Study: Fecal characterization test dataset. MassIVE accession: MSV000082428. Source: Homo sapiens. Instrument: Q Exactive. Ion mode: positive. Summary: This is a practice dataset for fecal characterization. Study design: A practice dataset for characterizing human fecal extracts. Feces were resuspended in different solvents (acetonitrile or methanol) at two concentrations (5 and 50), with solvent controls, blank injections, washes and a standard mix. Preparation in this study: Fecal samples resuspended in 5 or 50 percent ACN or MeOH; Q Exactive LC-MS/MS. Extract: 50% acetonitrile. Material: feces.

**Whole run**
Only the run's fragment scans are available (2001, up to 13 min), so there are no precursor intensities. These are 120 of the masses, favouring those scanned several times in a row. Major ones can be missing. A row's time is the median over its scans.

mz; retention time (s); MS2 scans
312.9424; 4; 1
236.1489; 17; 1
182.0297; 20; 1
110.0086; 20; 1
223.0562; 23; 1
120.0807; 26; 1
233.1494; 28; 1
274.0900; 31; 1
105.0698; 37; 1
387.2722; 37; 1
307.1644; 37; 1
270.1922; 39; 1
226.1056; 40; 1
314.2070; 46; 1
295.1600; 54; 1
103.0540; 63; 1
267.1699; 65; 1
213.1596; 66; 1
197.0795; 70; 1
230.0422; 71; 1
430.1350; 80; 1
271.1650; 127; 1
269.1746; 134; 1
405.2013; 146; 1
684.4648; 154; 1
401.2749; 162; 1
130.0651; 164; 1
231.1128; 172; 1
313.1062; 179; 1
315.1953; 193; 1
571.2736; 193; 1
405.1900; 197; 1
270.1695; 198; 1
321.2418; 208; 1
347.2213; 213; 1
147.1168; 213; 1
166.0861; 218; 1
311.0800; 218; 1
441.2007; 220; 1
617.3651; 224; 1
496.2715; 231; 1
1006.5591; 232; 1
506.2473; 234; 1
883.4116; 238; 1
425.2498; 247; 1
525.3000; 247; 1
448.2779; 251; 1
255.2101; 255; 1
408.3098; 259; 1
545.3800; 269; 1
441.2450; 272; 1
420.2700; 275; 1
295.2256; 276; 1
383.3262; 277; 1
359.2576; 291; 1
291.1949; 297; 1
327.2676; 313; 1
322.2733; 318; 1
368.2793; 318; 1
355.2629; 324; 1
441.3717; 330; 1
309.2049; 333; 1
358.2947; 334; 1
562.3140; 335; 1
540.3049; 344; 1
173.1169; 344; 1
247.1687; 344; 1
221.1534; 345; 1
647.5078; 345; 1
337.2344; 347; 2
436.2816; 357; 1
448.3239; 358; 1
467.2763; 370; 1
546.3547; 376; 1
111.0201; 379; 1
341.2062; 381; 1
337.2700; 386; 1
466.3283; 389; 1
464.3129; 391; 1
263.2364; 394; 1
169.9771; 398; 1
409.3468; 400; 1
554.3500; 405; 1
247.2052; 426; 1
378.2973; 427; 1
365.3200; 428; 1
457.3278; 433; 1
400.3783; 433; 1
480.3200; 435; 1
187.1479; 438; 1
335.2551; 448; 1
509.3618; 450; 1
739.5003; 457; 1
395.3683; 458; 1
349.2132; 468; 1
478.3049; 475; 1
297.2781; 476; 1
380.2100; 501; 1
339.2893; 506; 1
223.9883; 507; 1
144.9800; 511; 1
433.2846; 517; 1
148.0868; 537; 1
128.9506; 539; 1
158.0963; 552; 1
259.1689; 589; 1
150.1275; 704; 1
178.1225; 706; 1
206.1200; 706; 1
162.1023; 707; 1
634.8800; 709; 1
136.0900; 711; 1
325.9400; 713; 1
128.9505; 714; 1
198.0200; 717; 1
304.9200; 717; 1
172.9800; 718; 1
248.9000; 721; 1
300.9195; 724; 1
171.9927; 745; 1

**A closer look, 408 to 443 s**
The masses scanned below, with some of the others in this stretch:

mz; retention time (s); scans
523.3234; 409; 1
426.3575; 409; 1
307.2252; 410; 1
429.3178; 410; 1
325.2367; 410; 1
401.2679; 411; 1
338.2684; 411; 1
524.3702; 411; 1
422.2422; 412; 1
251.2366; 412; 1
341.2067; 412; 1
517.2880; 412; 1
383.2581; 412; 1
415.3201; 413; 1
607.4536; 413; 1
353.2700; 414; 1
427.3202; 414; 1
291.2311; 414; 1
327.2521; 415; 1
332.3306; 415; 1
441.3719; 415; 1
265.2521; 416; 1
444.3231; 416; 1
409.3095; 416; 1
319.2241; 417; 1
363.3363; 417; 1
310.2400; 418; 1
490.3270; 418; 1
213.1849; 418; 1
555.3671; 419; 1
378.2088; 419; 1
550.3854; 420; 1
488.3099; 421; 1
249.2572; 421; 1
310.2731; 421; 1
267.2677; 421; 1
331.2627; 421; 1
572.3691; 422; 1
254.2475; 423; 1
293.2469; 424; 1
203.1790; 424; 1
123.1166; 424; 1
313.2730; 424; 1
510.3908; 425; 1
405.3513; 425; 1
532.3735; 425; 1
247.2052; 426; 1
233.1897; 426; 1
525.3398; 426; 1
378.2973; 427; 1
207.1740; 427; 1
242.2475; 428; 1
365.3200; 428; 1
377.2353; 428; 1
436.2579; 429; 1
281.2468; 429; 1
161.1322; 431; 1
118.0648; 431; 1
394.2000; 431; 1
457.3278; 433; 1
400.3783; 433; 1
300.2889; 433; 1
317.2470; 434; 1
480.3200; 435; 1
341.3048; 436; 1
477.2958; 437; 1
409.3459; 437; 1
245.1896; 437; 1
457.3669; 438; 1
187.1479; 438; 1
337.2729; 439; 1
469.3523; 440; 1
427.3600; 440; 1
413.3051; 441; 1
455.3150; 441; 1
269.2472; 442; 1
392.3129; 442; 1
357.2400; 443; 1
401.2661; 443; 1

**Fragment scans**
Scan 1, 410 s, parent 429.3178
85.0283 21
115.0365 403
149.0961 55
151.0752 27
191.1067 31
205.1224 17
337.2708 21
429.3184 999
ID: Likely formula C22H46O6 ([M+Na]+, ion C22H46NaO6+). Estimated probability 0.94.
Annotated peaks:
- 85.0283 C4H5O2+
- 115.0365 C3H8NaO3+
- 149.0961 C10H13O+
- 151.0752 C9H11O2+
- 337.2708 C19H38NaO3+
- 429.3184 C22H46NaO6+ (precursor)

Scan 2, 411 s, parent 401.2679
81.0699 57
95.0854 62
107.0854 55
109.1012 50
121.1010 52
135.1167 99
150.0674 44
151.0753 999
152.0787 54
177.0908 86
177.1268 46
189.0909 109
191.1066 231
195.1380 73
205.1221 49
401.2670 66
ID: The ion is C25H37O4+. Estimated probability 1.00. Class: Prenol lipids.
Annotated peaks:
- 81.0699 C6H9+
- 95.0854 C7H11+
- 107.0854 C8H11+
- 109.1012 C8H13+
- 121.1010 C9H13+
- 135.1167 C10H15+
- 151.0753 C9H11O2+
- 177.0908 C11H13O2+
- 177.1268 C12H17O+
- 189.0909 C12H13O2+
- 191.1066 C12H15O2+
- 195.1380 C12H19O2+
- 205.1221 C13H17O2+
- 401.2670 C25H37O4+ (precursor)

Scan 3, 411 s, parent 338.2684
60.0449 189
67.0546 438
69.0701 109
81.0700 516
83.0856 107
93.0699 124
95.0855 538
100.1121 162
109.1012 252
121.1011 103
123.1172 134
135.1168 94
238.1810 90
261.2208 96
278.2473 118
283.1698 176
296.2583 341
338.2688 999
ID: The ion is C20H36NO3+. Estimated probability 1.00.
Annotated peaks:
- 60.0449 C2H6NO+
- 67.0546 C5H7+
- 69.0701 C5H9+
- 81.0700 C6H9+
- 83.0856 C6H11+
- 93.0699 C7H9+
- 95.0855 C7H11+
- 100.1121 C6H14N+
- 109.1012 C8H13+
- 121.1011 C9H13+
- 123.1172 C9H15+
- 135.1168 C10H15+
- 238.1810 C14H24NO2+
- 261.2208 C18H29O+
- 278.2473 C18H32NO+
- 296.2583 C18H34NO2+
- 338.2688 C20H36NO3+ (precursor)

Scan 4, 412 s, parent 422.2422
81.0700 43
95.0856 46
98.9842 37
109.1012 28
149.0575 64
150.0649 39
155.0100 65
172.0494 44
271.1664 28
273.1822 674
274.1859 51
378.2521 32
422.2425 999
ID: Small ions: 95.0856 C7H11+, 81.0700 C6H9+. No confident formula. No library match.

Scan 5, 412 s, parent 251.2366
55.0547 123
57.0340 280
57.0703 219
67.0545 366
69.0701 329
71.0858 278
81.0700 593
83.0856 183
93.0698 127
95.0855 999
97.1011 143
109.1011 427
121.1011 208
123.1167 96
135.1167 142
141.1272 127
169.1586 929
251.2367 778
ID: The ion is C17H31O+. Estimated probability 1.00. Class: Organooxygen compounds.
Annotated peaks:
- 55.0547 C4H7+
- 57.0340 C3H5O+
- 57.0703 C4H9+
- 67.0545 C5H7+
- 69.0701 C5H9+
- 71.0858 C5H11+
- 81.0700 C6H9+
- 83.0856 C6H11+
- 93.0698 C7H9+
- 95.0855 C7H11+
- 97.1011 C7H13+
- 109.1011 C8H13+
- 121.1011 C9H13+
- 123.1167 C9H15+
- 135.1167 C10H15+
- 141.1272 C9H17O+
- 169.1586 C11H21O+
- 251.2367 C17H31O+ (precursor)

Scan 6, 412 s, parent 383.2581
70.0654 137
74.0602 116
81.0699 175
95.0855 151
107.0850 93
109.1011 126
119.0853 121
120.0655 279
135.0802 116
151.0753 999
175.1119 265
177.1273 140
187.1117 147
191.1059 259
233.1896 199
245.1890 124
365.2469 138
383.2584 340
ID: Precursor ion composition C25H35O3+; no structure assigned.
Annotated peaks:
- 81.0699 C6H9+
- 95.0855 C7H11+
- 107.0850 C8H11+
- 109.1011 C8H13+
- 119.0853 C9H11+
- 135.0802 C9H11O+
- 151.0753 C9H11O2+
- 175.1119 C12H15O+
- 177.1273 C12H17O+
- 187.1117 C13H15O+
- 191.1059 C12H15O2+
- 233.1896 C16H25O+
- 245.1890 C17H25O+
- 365.2469 C25H33O2+
- 383.2584 C25H35O3+ (precursor)

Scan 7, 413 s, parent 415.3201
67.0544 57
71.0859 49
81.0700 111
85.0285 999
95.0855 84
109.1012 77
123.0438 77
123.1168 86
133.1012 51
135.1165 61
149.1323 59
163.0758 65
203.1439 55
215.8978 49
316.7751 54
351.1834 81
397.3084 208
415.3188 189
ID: The ion is C27H43O3+. Estimated probability 0.94.
Annotated peaks:
- 67.0544 C5H7+
- 71.0859 C5H11+
- 81.0700 C6H9+
- 85.0285 C4H5O2+
- 95.0855 C7H11+
- 109.1012 C8H13+
- 123.0438 C7H7O2+
- 123.1168 C9H15+
- 133.1012 C10H13+
- 135.1165 C10H15+
- 149.1323 C11H17+
- 163.0758 C10H11O2+
- 203.1439 C14H19O+
- 397.3084 C27H41O2+
- 415.3188 C27H43O3+ (precursor)

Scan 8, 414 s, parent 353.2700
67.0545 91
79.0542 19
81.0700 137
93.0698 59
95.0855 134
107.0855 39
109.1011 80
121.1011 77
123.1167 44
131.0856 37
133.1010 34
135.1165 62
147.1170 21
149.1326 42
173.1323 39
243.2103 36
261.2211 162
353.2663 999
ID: Small ions: 149.1326 C11H17+, 147.1170 C11H15+, 135.1165 C10H15+, 133.1010 C10H13+, 131.0856 C10H11+, 123.1167 C9H15+, 121.1011 C9H13+, 109.1011 C8H13+, 107.0855 C8H11+, 95.0855 C7H11+, 93.0698 C7H9+, 81.0700 C6H9+, 79.0542 C6H7+, 67.0545 C5H7+. No confident formula. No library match.

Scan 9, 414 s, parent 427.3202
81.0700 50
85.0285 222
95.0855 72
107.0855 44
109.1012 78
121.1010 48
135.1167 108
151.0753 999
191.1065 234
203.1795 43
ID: The ion is C28H43O3+. Estimated probability 1.00. Class: Prenol lipids.
Candidates for C28H42O3 [M+H]+, with the chance of each:
- 13'-Hydroxy-gamma-tocotrienol, CC(=CCCC(C)=CCCC(C)=CCCC1(C)CCc2cc(O)c(C)c(C)c2O1)CO 0.13
- CC(=CCCC1(C)CCc2cc(O)c(C)c(C)c2O1)CCC=C(C)CCC(=O)C(C)C (in silico) 0.03
- not listed 0.84
Annotated peaks:
- 81.0700 C6H9+
- 85.0285 C4H5O2+
- 95.0855 C7H11+
- 107.0855 C8H11+
- 109.1012 C8H13+
- 121.1010 C9H13+
- 135.1167 C10H15+
- 151.0753 C9H11O2+
- 191.1065 C12H15O2+
- 203.1795 C15H23+

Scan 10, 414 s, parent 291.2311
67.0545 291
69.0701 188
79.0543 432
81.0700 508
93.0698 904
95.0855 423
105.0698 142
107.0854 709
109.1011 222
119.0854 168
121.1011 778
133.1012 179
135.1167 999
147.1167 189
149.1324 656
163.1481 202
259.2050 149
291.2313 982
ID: The ion is C19H31O2+. Estimated probability 1.00. Class: Fatty Acyls.
Annotated peaks:
- 67.0545 C5H7+
- 69.0701 C5H9+
- 79.0543 C6H7+
- 81.0700 C6H9+
- 93.0698 C7H9+
- 95.0855 C7H11+
- 105.0698 C8H9+
- 107.0854 C8H11+
- 109.1011 C8H13+
- 119.0854 C9H11+
- 121.1011 C9H13+
- 133.1012 C10H13+
- 135.1167 C10H15+
- 147.1167 C11H15+
- 149.1324 C11H17+
- 163.1481 C12H19+
- 259.2050 C18H27O+
- 291.2313 C19H31O2+ (precursor)

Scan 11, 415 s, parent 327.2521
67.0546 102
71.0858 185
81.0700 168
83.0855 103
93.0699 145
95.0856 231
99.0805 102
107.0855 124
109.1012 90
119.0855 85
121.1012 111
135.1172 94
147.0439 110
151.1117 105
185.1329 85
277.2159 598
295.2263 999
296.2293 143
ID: Likely formula C19H34O4 ([M+H]+, ion C19H35O4+). Estimated probability 0.97.
Annotated peaks:
- 67.0546 C5H7+
- 71.0858 C5H11+
- 81.0700 C6H9+
- 83.0855 C6H11+
- 93.0699 C7H9+
- 95.0856 C7H11+
- 99.0805 C6H11O+
- 107.0855 C8H11+
- 109.1012 C8H13+
- 119.0855 C9H11+
- 121.1012 C9H13+
- 135.1172 C10H15+
- 151.1117 C10H15O+
- 277.2159 C18H29O2+
- 295.2263 C18H31O3+

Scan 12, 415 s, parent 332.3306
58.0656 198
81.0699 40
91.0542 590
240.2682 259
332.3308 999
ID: Benzyl-dimethyl-tetradecylammonium, CCCCCCCCCCCCCC[N+](C)(C)Cc1ccccc1 or a close isomer (C23H42N, [M]+). Estimated probability 0.95. Class: Benzene and substituted derivatives.
Annotated peaks:
- 58.0656 C3H8N+
- 81.0699 C6H9+
- 91.0542 C7H7+
- 240.2682 C16H34N+
- 332.3308 C23H42N+ (precursor)

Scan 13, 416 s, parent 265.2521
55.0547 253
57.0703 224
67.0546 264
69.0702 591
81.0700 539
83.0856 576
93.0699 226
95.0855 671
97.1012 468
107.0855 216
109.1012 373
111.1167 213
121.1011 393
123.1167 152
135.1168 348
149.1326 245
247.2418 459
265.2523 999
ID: The ion is C18H33O+. Estimated probability 1.00. Class: Fatty Acyls.
Annotated peaks:
- 55.0547 C4H7+
- 57.0703 C4H9+
- 67.0546 C5H7+
- 69.0702 C5H9+
- 81.0700 C6H9+
- 83.0856 C6H11+
- 93.0699 C7H9+
- 95.0855 C7H11+
- 97.1012 C7H13+
- 107.0855 C8H11+
- 109.1012 C8H13+
- 111.1167 C8H15+
- 121.1011 C9H13+
- 123.1167 C9H15+
- 135.1168 C10H15+
- 149.1326 C11H17+
- 247.2418 C18H31+
- 265.2523 C18H33O+ (precursor)

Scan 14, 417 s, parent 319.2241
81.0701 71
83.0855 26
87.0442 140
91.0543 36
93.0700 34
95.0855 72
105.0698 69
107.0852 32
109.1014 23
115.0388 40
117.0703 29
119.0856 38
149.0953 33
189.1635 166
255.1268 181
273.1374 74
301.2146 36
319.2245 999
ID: The ion is C18H32NaO3+. This ion alone may not settle the call. Estimated probability 0.94.
Annotated peaks:
- 81.0701 C6H9+
- 83.0855 C6H11+
- 87.0442 C4H7O2+
- 91.0543 C7H7+
- 93.0700 C7H9+
- 95.0855 C7H11+
- 105.0698 C8H9+
- 107.0852 C8H11+
- 109.1014 C8H13+
- 115.0388 C5H7O3+
- 117.0703 C9H9+
- 119.0856 C9H11+
- 149.0953 C10H13O+
- 189.1635 C14H21+
- 301.2146 C18H30NaO2+
- 319.2245 C18H32NaO3+ (precursor)

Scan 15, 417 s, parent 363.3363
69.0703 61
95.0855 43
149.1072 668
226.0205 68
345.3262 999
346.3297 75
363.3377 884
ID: Likely formula C23H42N2O ([M+H]+, ion C23H43N2O+). Estimated probability 0.93.
Annotated peaks:
- 69.0703 C5H9+
- 95.0855 C7H11+
- 149.1072 C9H13N2+
- 345.3262 C23H41N2+
- 363.3377 C23H43N2O+ (precursor)

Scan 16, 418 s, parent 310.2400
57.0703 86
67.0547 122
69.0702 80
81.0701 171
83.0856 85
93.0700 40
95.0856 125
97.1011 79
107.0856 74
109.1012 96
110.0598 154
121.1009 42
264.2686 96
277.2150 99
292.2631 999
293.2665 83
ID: Small ions: 110.0598 C6H8NO+, 109.1012 C8H13+, 107.0856 C8H11+, 97.1011 C7H13+, 95.0856 C7H11+, 83.0856 C6H11+, 81.0701 C6H9+, 69.0702 C5H9+, 67.0547 C5H7+, 57.0703 C4H9+. No confident formula. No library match.

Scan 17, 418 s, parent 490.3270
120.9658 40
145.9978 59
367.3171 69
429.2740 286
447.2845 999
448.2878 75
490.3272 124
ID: Likely the lipid LPE O-18:0 (C23H50NO6P, [M+Na]+). Estimated probability 0.83.
Annotated peaks:
- 145.9978 C2H6NNaO3P+
- 367.3171 C21H44NaO3+
- 429.2740 C21H43NaO5P+
- 447.2845 C21H45NaO6P+
- 490.3272 C23H50NNaO6P+ (precursor)

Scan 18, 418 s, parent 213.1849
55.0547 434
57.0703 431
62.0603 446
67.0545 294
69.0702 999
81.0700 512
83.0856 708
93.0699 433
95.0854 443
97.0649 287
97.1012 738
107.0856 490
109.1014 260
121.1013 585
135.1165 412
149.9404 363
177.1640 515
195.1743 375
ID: The ion is C13H25O2+. Estimated probability 1.00.
Candidates, with the chance of each:
- 13-Hydroxytridecanoic acid, O=C(O)CCCCCCCCCCCCO as [M+H-H2O]+ 0.04
- delta-Tridecalactone, CCCCCCCCC1CCCC(=O)O1 as [M+H]+ 0.04
- 8-hydroxytridecanoic acid, CCCCCC(O)CCCCCCC(=O)O as [M+H-H2O]+ 0.03
- not listed 0.89
Annotated peaks:
- 55.0547 C4H7+
- 57.0703 C4H9+
- 67.0545 C5H7+
- 69.0702 C5H9+
- 81.0700 C6H9+
- 83.0856 C6H11+
- 93.0699 C7H9+
- 95.0854 C7H11+
- 97.0649 C6H9O+
- 97.1012 C7H13+
- 107.0856 C8H11+
- 109.1014 C8H13+
- 135.1165 C10H15+
- 177.1640 C13H21+
- 195.1743 C13H23O+

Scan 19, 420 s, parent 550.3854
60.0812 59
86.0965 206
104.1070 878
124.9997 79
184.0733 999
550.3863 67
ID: lysophosphatidylcholine; LPC 20:1; C28H56NO7P; [M+H]+.
Annotated peaks:
- 60.0812 C3H10N+
- 86.0965 C5H12N+
- 104.1070 C5H14NO+
- 124.9997 C2H6O4P+
- 184.0733 C5H15NO4P+
- 550.3863 C28H57NO7P+ (precursor)

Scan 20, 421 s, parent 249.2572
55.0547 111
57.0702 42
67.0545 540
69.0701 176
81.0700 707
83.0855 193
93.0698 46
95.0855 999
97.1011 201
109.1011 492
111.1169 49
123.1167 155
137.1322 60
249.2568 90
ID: The ion is C18H33+. Estimated probability 1.00.
Annotated peaks:
- 55.0547 C4H7+
- 57.0702 C4H9+
- 67.0545 C5H7+
- 69.0701 C5H9+
- 81.0700 C6H9+
- 83.0855 C6H11+
- 93.0698 C7H9+
- 95.0855 C7H11+
- 97.1011 C7H13+
- 109.1011 C8H13+
- 111.1169 C8H15+
- 123.1167 C9H15+
- 137.1322 C10H17+
- 249.2568 C18H33+ (precursor)

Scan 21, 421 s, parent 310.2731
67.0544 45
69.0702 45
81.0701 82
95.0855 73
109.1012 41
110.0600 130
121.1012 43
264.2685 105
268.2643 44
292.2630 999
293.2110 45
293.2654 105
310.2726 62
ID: The ion is C19H36NO2+. Estimated probability 1.00.
Annotated peaks:
- 67.0544 C5H7+
- 69.0702 C5H9+
- 81.0701 C6H9+
- 95.0855 C7H11+
- 109.1012 C8H13+
- 110.0600 C6H8NO+
- 121.1012 C9H13+
- 264.2685 C18H34N+
- 268.2643 C17H34NO+
- 292.2630 C19H34NO+
- 310.2726 C19H36NO2+ (precursor)

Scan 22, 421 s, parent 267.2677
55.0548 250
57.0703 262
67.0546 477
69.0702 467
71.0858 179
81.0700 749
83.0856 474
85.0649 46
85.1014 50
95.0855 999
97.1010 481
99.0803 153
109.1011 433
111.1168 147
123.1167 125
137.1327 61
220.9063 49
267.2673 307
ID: A weak lead: FOH 18:2, C18H34O, [M+H]+. Estimated probability 0.53.
Annotated peaks:
- 55.0548 C4H7+
- 57.0703 C4H9+
- 67.0546 C5H7+
- 69.0702 C5H9+
- 71.0858 C5H11+
- 81.0700 C6H9+
- 83.0856 C6H11+
- 85.0649 C5H9O+
- 85.1014 C6H13+
- 95.0855 C7H11+
- 97.1010 C7H13+
- 99.0803 C6H11O+
- 109.1011 C8H13+
- 111.1168 C8H15+
- 123.1167 C9H15+
- 137.1327 C10H17+
- 267.2673 C18H35O+ (precursor)

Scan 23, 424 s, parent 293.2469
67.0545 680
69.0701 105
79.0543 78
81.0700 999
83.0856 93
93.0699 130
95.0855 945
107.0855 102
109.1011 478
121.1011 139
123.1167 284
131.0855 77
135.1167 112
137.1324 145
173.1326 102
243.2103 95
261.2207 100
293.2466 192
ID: A weak lead: FA 18:3 methyl ester, C19H32O2, [M+H]+. Estimated probability 0.84.
Annotated peaks:
- 67.0545 C5H7+
- 69.0701 C5H9+
- 79.0543 C6H7+
- 81.0700 C6H9+
- 83.0856 C6H11+
- 93.0699 C7H9+
- 95.0855 C7H11+
- 107.0855 C8H11+
- 109.1011 C8H13+
- 121.1011 C9H13+
- 123.1167 C9H15+
- 131.0855 C10H11+
- 135.1167 C10H15+
- 137.1324 C10H17+
- 243.2103 C18H27+
- 261.2207 C18H29O+
- 293.2466 C19H33O2+ (precursor)

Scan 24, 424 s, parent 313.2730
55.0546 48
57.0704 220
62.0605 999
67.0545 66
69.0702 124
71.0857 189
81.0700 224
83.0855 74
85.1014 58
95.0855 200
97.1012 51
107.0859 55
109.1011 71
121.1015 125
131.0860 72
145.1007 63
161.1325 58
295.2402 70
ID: Likely formula C19H36O3 ([M+H]+, ion C19H37O3+). Estimated probability 0.84.
Annotated peaks:
- 55.0546 C4H7+
- 57.0704 C4H9+
- 67.0545 C5H7+
- 69.0702 C5H9+
- 71.0857 C5H11+
- 81.0700 C6H9+
- 83.0855 C6H11+
- 85.1014 C6H13+
- 95.0855 C7H11+
- 97.1012 C7H13+
- 107.0859 C8H11+
- 109.1011 C8H13+
- 121.1015 C9H13+
- 131.0860 C10H11+
- 145.1007 C11H13+
- 161.1325 C12H17+

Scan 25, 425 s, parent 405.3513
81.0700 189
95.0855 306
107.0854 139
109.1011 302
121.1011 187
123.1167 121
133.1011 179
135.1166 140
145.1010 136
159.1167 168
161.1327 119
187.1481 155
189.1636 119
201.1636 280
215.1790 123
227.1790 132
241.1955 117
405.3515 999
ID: Likely formula C30H48O2 ([M+H-2H2O]+, ion C30H45+). Estimated probability 0.78.
Annotated peaks:
- 81.0700 C6H9+
- 95.0855 C7H11+
- 107.0854 C8H11+
- 109.1011 C8H13+
- 121.1011 C9H13+
- 123.1167 C9H15+
- 133.1011 C10H13+
- 135.1166 C10H15+
- 145.1010 C11H13+
- 159.1167 C12H15+
- 161.1327 C12H17+
- 187.1481 C14H19+
- 189.1636 C14H21+
- 201.1636 C15H21+
- 215.1790 C16H23+
- 227.1790 C17H23+
- 241.1955 C18H25+
- 405.3515 C30H45+ (precursor)

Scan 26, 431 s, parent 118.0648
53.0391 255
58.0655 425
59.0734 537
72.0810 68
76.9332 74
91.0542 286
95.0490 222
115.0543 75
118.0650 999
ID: The ion is C8H8N+.

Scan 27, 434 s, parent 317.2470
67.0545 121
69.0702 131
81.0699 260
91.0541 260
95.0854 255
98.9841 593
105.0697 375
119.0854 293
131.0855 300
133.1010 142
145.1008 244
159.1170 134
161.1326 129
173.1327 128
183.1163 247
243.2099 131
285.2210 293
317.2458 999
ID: The ion is C21H33O2+. Estimated probability 1.00.
Annotated peaks:
- 67.0545 C5H7+
- 69.0702 C5H9+
- 81.0699 C6H9+
- 91.0541 C7H7+
- 95.0854 C7H11+
- 105.0697 C8H9+
- 119.0854 C9H11+
- 131.0855 C10H11+
- 133.1010 C10H13+
- 145.1008 C11H13+
- 159.1170 C12H15+
- 161.1326 C12H17+
- 173.1327 C13H17+
- 243.2099 C18H27+
- 285.2210 C20H29O+
- 317.2458 C21H33O2+ (precursor)

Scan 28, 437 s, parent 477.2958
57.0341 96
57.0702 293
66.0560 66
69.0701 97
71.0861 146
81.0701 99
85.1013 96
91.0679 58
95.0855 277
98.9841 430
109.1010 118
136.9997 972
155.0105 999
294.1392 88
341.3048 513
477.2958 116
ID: Small ions: 109.1010 C8H13+, 95.0855 C7H11+, 85.1013 C6H13+, 81.0701 C6H9+, 71.0861 C5H11+, 69.0701 C5H9+, 57.0702 C4H9+, 57.0341 C3H5O+. Ranked ion formulas (unconfirmed): C24H46O7P+ 0.35. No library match.

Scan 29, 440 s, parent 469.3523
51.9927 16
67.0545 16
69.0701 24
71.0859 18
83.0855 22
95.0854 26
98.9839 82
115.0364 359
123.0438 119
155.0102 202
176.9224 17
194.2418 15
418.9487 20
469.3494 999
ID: Small ions: 123.0438 C7H7O2+, 95.0854 C7H11+, 83.0855 C6H11+, 71.0859 C5H11+, 69.0701 C5H9+. No confident formula. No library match.

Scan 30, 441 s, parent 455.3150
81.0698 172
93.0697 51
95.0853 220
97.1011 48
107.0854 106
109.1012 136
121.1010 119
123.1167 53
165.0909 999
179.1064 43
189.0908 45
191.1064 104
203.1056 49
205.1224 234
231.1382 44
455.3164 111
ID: [M+H]+ of C29H42O4; a weak lead is 13'-carboxy-alpha-tocotrienol, CC(=CCCC(C)=CCCC1(C)CCc2c(C)c(O)c(C)c(C)c2O1)CCC=C(C)C(=O)O or something close to it. Estimated probability 0.51. Class: Prenol lipids.
Candidates for C29H42O4 [M+H]+, with the chance of each:
- 13'-carboxy-alpha-tocotrienol, CC(=CCCC(C)=CCCC1(C)CCc2c(C)c(O)c(C)c(C)c2O1)CCC=C(C)C(=O)O 0.19
- CC(=CCCC1(C)CCc2cc(O)c(C)c(C)c2O1)CCC=C(C)CC(C)C=C(C)C(=O)O 0.07
- not listed 0.74
Annotated peaks:
- 81.0698 C6H9+
- 93.0697 C7H9+
- 95.0853 C7H11+
- 97.1011 C7H13+
- 107.0854 C8H11+
- 109.1012 C8H13+
- 121.1010 C9H13+
- 123.1167 C9H15+
- 165.0909 C10H13O2+
- 179.1064 C11H15O2+
- 189.0908 C12H13O2+
- 191.1064 C12H15O2+
- 203.1056 C13H15O2+
- 205.1224 C13H17O2+
- 231.1382 C15H19O2+
- 455.3164 C29H43O4+ (precursor)

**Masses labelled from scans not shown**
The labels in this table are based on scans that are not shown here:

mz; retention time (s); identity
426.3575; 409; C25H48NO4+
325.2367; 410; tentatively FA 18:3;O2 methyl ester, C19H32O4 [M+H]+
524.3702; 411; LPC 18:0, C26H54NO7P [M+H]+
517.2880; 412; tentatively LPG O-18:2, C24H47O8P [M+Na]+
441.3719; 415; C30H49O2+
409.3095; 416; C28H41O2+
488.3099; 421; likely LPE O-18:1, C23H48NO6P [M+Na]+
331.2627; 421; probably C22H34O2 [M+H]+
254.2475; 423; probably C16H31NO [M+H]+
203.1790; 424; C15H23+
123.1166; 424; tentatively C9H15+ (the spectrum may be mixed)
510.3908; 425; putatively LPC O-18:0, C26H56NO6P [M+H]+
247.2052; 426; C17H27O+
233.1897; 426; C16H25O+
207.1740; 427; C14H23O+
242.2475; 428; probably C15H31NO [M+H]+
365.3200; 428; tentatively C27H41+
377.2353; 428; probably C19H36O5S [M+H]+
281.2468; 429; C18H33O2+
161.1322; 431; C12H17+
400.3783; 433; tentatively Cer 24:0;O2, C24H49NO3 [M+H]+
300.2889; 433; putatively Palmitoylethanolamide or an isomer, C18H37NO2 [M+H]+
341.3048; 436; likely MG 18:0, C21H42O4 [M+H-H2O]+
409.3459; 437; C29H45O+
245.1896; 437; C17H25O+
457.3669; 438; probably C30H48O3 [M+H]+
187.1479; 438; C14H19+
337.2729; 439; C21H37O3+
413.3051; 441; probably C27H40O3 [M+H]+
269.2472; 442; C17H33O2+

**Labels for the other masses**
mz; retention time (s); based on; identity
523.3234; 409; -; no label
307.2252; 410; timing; probably [M+H-H2O]+ of the molecule that gives 325.2367 (tentatively FA 18:3;O2 methyl ester)
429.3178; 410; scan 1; probably C22H46O6 [M+Na]+
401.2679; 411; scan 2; C25H37O4+
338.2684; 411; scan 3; C20H36NO3+
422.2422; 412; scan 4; no label
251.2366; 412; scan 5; C17H31O+
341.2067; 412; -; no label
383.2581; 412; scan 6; C25H35O3+
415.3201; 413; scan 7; C27H43O3+
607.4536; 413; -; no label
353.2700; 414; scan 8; no label
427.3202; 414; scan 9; C28H43O3+
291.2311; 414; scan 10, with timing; probably [M+H-2H2O]+ of the molecule that gives 327.2521 (C19H34O4)
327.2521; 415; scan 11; probably C19H34O4 [M+H]+
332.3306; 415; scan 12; Benzyl-dimethyl-tetradecylammonium or an isomer, C23H42N [M]+, usually a lab contaminant
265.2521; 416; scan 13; C18H33O+
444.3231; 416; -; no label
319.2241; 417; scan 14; probably C18H32NaO3+
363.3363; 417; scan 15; probably C23H42N2O [M+H]+
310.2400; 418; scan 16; no label
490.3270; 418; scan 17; likely LPE O-18:0, C23H50NO6P [M+Na]+
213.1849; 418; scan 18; C13H25O2+
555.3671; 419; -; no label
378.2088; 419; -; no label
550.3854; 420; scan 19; LPC 20:1, C28H56NO7P [M+H]+
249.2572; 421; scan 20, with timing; probably [M+H-H2O]+ of the molecule that gives 267.2677 (tentatively FOH 18:2)
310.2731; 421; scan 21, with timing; probably [M+NH4]+ of the molecule that gives 293.2469 (tentatively FA 18:3 methyl ester)
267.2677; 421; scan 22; tentatively FOH 18:2, C18H34O [M+H]+
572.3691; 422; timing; probably [M+Na]+ of the molecule that gives 550.3854 (LPC 20:1)
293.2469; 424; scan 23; tentatively FA 18:3 methyl ester, C19H32O2 [M+H]+
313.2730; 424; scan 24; probably C19H36O3 [M+H]+
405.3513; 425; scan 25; probably C30H48O2 [M+H-2H2O]+
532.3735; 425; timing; probably [M+Na]+ of the molecule that gives 510.3908 (putatively LPC O-18:0)
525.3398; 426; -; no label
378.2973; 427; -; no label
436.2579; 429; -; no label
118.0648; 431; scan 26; probably C8H8N+
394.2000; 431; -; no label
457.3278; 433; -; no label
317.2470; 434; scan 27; C21H33O2+
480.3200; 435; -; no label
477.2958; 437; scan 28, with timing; probably [M+Na]+ of the molecule that gives 455.3150 (tentatively 13'-carboxy-alpha-tocotrienol or an isomer)
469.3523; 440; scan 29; no label
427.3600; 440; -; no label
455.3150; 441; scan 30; tentatively 13'-carboxy-alpha-tocotrienol or an isomer, C29H42O4 [M+H]+
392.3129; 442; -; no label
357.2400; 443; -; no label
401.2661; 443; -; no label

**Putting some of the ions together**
- At 410 s, 2 masses probably come from one molecule, tentatively FA 18:3;O2 methyl ester (C19H32O4): 325.2367 [M+H]+ and 307.2252 [M+H-H2O]+.
- At 415 s, 2 masses probably come from one molecule, C19H34O4: 327.2521 [M+H]+ and 291.2311 [M+H-2H2O]+.
- At 420 s, 2 masses probably come from one molecule, LPC 20:1 (C28H56NO7P): 550.3854 [M+H]+ and 572.3691 [M+Na]+.
- At 421 s, 2 masses probably come from one molecule, tentatively FOH 18:2 (C18H34O): 267.2677 [M+H]+ and 249.2572 [M+H-H2O]+.
- At 424 s, 2 masses probably come from one molecule, tentatively FA 18:3 methyl ester (C19H32O2): 293.2469 [M+H]+ and 310.2731 [M+NH4]+.
- At 425 s, 2 masses probably come from one molecule, putatively LPC O-18:0 (C26H56NO6P): 510.3908 [M+H]+ and 532.3735 [M+Na]+.
- At 441 s, 2 masses probably come from one molecule, tentatively 13'-carboxy-alpha-tocotrienol or an isomer (C29H42O4): 455.3150 [M+H]+ and 477.2958 [M+Na]+.